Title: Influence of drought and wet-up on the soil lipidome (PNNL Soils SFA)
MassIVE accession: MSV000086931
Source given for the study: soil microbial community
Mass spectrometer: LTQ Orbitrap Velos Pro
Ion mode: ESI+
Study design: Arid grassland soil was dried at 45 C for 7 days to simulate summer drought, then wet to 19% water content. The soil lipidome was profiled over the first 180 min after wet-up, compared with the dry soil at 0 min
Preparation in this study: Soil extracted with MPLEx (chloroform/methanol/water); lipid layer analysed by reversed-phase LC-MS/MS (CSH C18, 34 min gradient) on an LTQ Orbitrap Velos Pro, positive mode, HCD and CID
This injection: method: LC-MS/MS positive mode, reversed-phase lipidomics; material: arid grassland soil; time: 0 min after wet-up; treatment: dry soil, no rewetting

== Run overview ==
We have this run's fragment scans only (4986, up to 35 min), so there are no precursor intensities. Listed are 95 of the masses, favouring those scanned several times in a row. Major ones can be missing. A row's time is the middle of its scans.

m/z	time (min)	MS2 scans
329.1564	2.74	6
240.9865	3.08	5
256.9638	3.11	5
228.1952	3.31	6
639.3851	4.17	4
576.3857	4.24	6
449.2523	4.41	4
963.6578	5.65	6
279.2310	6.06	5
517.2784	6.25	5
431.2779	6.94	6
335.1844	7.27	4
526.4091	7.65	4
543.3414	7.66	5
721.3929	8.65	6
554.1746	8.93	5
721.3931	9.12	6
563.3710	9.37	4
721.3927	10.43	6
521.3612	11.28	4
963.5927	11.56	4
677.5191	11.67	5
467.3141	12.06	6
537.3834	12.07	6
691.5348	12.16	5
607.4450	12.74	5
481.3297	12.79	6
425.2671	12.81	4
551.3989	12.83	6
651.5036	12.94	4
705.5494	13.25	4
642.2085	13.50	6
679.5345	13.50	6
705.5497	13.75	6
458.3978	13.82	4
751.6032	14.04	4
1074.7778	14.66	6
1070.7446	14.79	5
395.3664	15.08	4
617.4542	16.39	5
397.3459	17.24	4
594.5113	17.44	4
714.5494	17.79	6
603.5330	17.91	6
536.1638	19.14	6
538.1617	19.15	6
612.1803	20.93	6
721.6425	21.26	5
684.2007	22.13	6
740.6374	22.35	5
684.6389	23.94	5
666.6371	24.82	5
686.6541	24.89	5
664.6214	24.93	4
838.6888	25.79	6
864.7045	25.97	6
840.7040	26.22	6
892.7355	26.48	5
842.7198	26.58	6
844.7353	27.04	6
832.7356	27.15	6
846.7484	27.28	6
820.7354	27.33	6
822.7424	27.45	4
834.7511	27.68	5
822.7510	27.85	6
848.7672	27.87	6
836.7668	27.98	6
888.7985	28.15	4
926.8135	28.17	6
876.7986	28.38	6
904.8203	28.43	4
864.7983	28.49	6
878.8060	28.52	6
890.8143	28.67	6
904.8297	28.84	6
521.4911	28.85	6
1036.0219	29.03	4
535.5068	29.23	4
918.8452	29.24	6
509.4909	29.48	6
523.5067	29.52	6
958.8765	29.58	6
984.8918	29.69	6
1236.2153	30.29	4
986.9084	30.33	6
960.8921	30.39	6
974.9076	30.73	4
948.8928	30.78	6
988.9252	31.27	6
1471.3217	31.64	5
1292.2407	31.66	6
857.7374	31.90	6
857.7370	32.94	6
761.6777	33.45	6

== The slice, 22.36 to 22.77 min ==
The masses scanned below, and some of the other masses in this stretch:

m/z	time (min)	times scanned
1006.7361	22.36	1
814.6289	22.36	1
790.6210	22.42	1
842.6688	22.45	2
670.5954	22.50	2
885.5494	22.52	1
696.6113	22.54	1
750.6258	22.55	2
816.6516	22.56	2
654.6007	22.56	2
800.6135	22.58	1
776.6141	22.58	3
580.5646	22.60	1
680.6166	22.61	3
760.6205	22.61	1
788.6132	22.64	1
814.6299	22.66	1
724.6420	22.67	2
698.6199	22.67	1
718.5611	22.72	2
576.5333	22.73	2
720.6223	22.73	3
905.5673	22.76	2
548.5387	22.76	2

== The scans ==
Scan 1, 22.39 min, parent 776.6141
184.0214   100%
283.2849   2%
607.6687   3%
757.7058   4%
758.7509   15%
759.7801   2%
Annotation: Best ion formula, uncertain: C43H87NO8P+. This scan alone may not settle the call.

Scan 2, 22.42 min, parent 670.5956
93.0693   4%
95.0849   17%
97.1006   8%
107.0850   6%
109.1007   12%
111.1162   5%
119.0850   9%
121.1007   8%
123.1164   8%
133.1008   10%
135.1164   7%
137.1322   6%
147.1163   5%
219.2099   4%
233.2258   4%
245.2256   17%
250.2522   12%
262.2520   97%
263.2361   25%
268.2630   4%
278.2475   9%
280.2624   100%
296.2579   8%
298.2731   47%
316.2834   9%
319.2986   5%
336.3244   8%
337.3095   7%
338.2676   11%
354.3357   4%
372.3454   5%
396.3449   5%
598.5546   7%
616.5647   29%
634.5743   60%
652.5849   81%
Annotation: A weak lead: Cer 40:1;O5, C40H79NO6, [M+H]+. Confidence 0.86.
Peak assignments:
  93.0693 C7H9+
  95.0849 C7H11+
  97.1006 C7H13+
  107.0850 C8H11+
  109.1007 C8H13+
  111.1162 C8H15+
  119.0850 C9H11+
  121.1007 C9H13+
  123.1164 C9H15+
  133.1008 C10H13+
  135.1164 C10H15+
  137.1322 C10H17+
  147.1163 C11H15+
  233.2258 C17H29+
  245.2256 C18H29+
  250.2522 C17H32N+
  262.2520 C18H32N+
  263.2361 C18H31O+
  268.2630 C17H34NO+
  278.2475 C18H32NO+
  280.2624 C18H34NO+
  296.2579 C18H34NO2+
  298.2731 C18H36NO2+
  316.2834 C18H38NO3+
  319.2986 C22H39O+
  336.3244 C22H42NO+
  337.3095 C22H41O2+
  338.2676 C20H36NO3+
  354.3357 C22H44NO2+
  372.3454 C22H46NO3+
  396.3449 C24H46NO3+
  598.5546 C40H72NO2+
  616.5647 C40H74NO3+ (loss of 3 H2O)
  634.5743 C40H76NO4+ (loss of 2 H2O)
  652.5849 C40H78NO5+ (loss of H2O)

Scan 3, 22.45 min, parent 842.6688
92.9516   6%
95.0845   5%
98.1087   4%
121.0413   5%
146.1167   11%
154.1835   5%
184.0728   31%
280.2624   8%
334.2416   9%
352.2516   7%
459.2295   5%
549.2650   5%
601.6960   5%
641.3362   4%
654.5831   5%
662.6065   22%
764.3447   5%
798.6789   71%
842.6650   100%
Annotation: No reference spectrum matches. Formula: undetermined. Precursor loses CO2 to 798.6789, C6H12O6 to 662.6065. Low-mass fragments fit 95.0845 C7H11+.

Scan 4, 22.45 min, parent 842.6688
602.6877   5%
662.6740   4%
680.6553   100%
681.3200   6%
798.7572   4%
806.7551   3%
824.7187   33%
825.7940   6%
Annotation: Likely formula C48H91NO10 ([M+H]+, ion C48H92NO10+). This scan alone may not settle the call. Confidence 0.75.
Peak assignments:
  680.6553 C43H86NO4+

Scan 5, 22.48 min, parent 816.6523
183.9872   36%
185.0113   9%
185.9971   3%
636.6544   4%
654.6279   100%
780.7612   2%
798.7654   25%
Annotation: Likely formula C46H89NO10 ([M+H]+, ion C46H90NO10+). This scan alone may not settle the call. Confidence 0.81.
Peak assignments:
  654.6279 C45H82O2+•

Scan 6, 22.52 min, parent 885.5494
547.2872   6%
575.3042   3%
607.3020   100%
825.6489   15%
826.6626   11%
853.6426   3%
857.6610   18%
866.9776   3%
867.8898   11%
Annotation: Tentatively Pheophytin-b, C=Cc1c(C)c2cc3nc(c4c5[nH]c(cc6nc(cc1[nH]2)C(C=O)=C6CC)c(C)c5C(=O)C4C(=O)OC)C(CCC(=O)OCC=C(C)CCCC(C)CCCC(C)CCCC(C)C)C3C or a related isomer (C55H72N4O6, [M+H]+). Confidence 0.61. Likely class: Tetrapyrroles and derivatives. This scan alone may not settle the call.
Peak assignments:
  547.2872 C31H39N4O5+
  607.3020 C39H43O6+

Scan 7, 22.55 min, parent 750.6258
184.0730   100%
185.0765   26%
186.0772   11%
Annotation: Best ion formula, uncertain: C42H87NO7P+. The selected precursor is its M+2 isotope peak. Confidence 0.62.

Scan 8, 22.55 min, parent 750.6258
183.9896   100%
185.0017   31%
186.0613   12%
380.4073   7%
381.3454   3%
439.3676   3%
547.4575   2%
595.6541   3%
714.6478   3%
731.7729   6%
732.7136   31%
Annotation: Best ion formula, uncertain: C42H87NO7P+. The selected precursor is its M+2 isotope peak.

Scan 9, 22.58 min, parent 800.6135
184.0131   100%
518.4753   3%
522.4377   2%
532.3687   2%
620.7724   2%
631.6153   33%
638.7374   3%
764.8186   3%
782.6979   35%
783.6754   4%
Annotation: Best ion formula, uncertain: C45H87NO8P+. This scan alone may not settle the call. Confidence 0.69.
Peak assignments:
  631.6153 C39H84O3P+

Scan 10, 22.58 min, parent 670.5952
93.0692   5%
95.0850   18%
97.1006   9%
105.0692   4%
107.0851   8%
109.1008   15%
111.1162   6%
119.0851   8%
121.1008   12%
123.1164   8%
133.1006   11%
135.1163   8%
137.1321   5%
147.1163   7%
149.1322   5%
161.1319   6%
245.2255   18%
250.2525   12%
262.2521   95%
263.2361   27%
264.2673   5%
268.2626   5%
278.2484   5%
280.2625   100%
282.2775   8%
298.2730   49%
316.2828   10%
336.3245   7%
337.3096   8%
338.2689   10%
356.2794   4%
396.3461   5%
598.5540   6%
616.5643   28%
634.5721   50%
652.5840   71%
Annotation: A weak lead: Cer 40:1;O5, C40H79NO6, [M+H]+. Confidence 0.86.
Peak assignments:
  93.0692 C7H9+
  95.0850 C7H11+
  97.1006 C7H13+
  105.0692 C8H9+
  107.0851 C8H11+
  109.1008 C8H13+
  111.1162 C8H15+
  119.0851 C9H11+
  121.1008 C9H13+
  123.1164 C9H15+
  133.1006 C10H13+
  135.1163 C10H15+
  137.1321 C10H17+
  147.1163 C11H15+
  149.1322 C11H17+
  161.1319 C12H17+
  245.2255 C18H29+
  250.2525 C17H32N+
  262.2521 C18H32N+
  263.2361 C18H31O+
  264.2673 C18H34N+
  268.2626 C17H34NO+
  280.2625 C18H34NO+
  282.2775 C18H36NO+
  298.2730 C18H36NO2+
  316.2828 C18H38NO3+
  336.3245 C22H42NO+
  337.3096 C22H41O2+
  338.2689 C20H36NO3+
  356.2794 C20H38NO4+
  396.3461 C24H46NO3+
  598.5540 C40H72NO2+
  616.5643 C40H74NO3+ (loss of 3 H2O)
  634.5721 C40H76NO4+ (loss of 2 H2O)
  652.5840 C40H78NO5+ (loss of H2O)

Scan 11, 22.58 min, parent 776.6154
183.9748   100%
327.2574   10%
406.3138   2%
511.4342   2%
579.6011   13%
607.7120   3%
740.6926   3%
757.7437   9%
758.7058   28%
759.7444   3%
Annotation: Best ion formula, uncertain: C43H87NO8P+. This scan alone may not settle the call. Much of the strong signal is not assigned to this ion.

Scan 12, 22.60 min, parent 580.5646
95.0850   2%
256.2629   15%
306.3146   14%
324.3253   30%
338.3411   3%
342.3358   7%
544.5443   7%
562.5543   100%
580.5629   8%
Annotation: A weak lead: Cer 37:1;O2, C37H73NO3, [M+H]+. Confidence 0.54.
Peak assignments:
  256.2629 C16H34NO+
  306.3146 C21H40N+
  324.3253 C21H42NO+
  342.3358 C21H44NO2+
  544.5443 C37H70NO+ (loss of 2 H2O)
  562.5543 C37H72NO2+ (loss of H2O)
  580.5629 C37H74NO3+ precursor

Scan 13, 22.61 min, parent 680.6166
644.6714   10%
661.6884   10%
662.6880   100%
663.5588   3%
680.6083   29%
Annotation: Reads as inorganic or metal-containing ion. Confidence 0.65.

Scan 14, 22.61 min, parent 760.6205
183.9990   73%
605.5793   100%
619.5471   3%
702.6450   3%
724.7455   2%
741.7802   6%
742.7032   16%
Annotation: Best ion formula, uncertain: C43H87NO7P+. This scan alone may not settle the call. Confidence 0.61.
Peak assignments:
  183.9990 C3H7NO6P+

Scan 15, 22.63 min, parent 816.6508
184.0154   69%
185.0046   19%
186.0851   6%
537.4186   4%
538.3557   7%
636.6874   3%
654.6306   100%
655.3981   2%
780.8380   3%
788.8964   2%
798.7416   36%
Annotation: Best ion formula, uncertain: C46H90NO10+. This scan alone may not settle the call. Confidence 0.86.
Peak assignments:
  538.3557 C26H52NO10+
  654.6306 C45H82O2+•

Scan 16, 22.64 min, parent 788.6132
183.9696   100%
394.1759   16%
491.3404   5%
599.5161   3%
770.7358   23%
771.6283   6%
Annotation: Best ion formula, uncertain: C44H87NO8P+. Much of the strong signal is not assigned to this ion.

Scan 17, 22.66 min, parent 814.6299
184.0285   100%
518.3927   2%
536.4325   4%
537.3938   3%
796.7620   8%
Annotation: Best ion formula, uncertain: C46H89NO8P+. Confidence 0.87. Likely class: Glycerophospholipids. This scan alone may not settle the call.
Peak assignments:
  184.0285 C8H9O3P+•

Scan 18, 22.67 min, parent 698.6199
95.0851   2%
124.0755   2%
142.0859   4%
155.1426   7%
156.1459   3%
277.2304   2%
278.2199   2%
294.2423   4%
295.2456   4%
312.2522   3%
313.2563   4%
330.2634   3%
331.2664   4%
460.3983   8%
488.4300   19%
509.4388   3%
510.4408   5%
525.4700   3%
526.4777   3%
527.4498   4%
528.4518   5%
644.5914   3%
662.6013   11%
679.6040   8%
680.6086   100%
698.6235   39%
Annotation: Reads as inorganic or metal-containing ion. This scan alone may not settle the call. Confidence 0.78.

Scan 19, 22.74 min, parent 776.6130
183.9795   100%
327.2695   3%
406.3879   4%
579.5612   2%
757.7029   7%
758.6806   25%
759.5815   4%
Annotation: Best ion formula, uncertain: C43H87NO8P+. Confidence 0.86. Likely class: Glycerophospholipids. This scan alone may not settle the call.

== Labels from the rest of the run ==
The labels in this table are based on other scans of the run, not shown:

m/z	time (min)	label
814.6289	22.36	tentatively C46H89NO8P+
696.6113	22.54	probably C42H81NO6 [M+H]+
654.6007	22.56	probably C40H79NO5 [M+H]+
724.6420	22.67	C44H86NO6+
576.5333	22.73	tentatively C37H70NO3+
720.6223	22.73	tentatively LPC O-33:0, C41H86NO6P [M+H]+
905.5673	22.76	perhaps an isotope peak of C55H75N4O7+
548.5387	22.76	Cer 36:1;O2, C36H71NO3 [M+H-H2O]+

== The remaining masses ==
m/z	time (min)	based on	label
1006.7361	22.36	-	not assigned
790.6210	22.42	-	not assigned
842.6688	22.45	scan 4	probably C48H91NO10 [M+H]+
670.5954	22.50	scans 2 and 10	tentatively Cer 40:1;O5, C40H79NO6 [M+H]+
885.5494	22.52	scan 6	tentatively Pheophytin-b or an isomer, C55H72N4O6 [M+H]+
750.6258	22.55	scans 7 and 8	perhaps an isotope peak of C42H87NO7P+
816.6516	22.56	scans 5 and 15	probably C46H89NO10 [M+H]+
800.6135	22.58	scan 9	tentatively C45H87NO8P+
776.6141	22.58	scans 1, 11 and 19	tentatively C43H87NO8P+
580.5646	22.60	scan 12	tentatively Cer 37:1;O2, C37H73NO3 [M+H]+
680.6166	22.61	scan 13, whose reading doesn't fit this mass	not assigned
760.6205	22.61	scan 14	tentatively C43H87NO7P+
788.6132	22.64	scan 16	tentatively C44H87NO8P+ (the spectrum may be mixed)
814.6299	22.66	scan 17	tentatively C46H89NO8P+
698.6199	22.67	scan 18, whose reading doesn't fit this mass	not assigned
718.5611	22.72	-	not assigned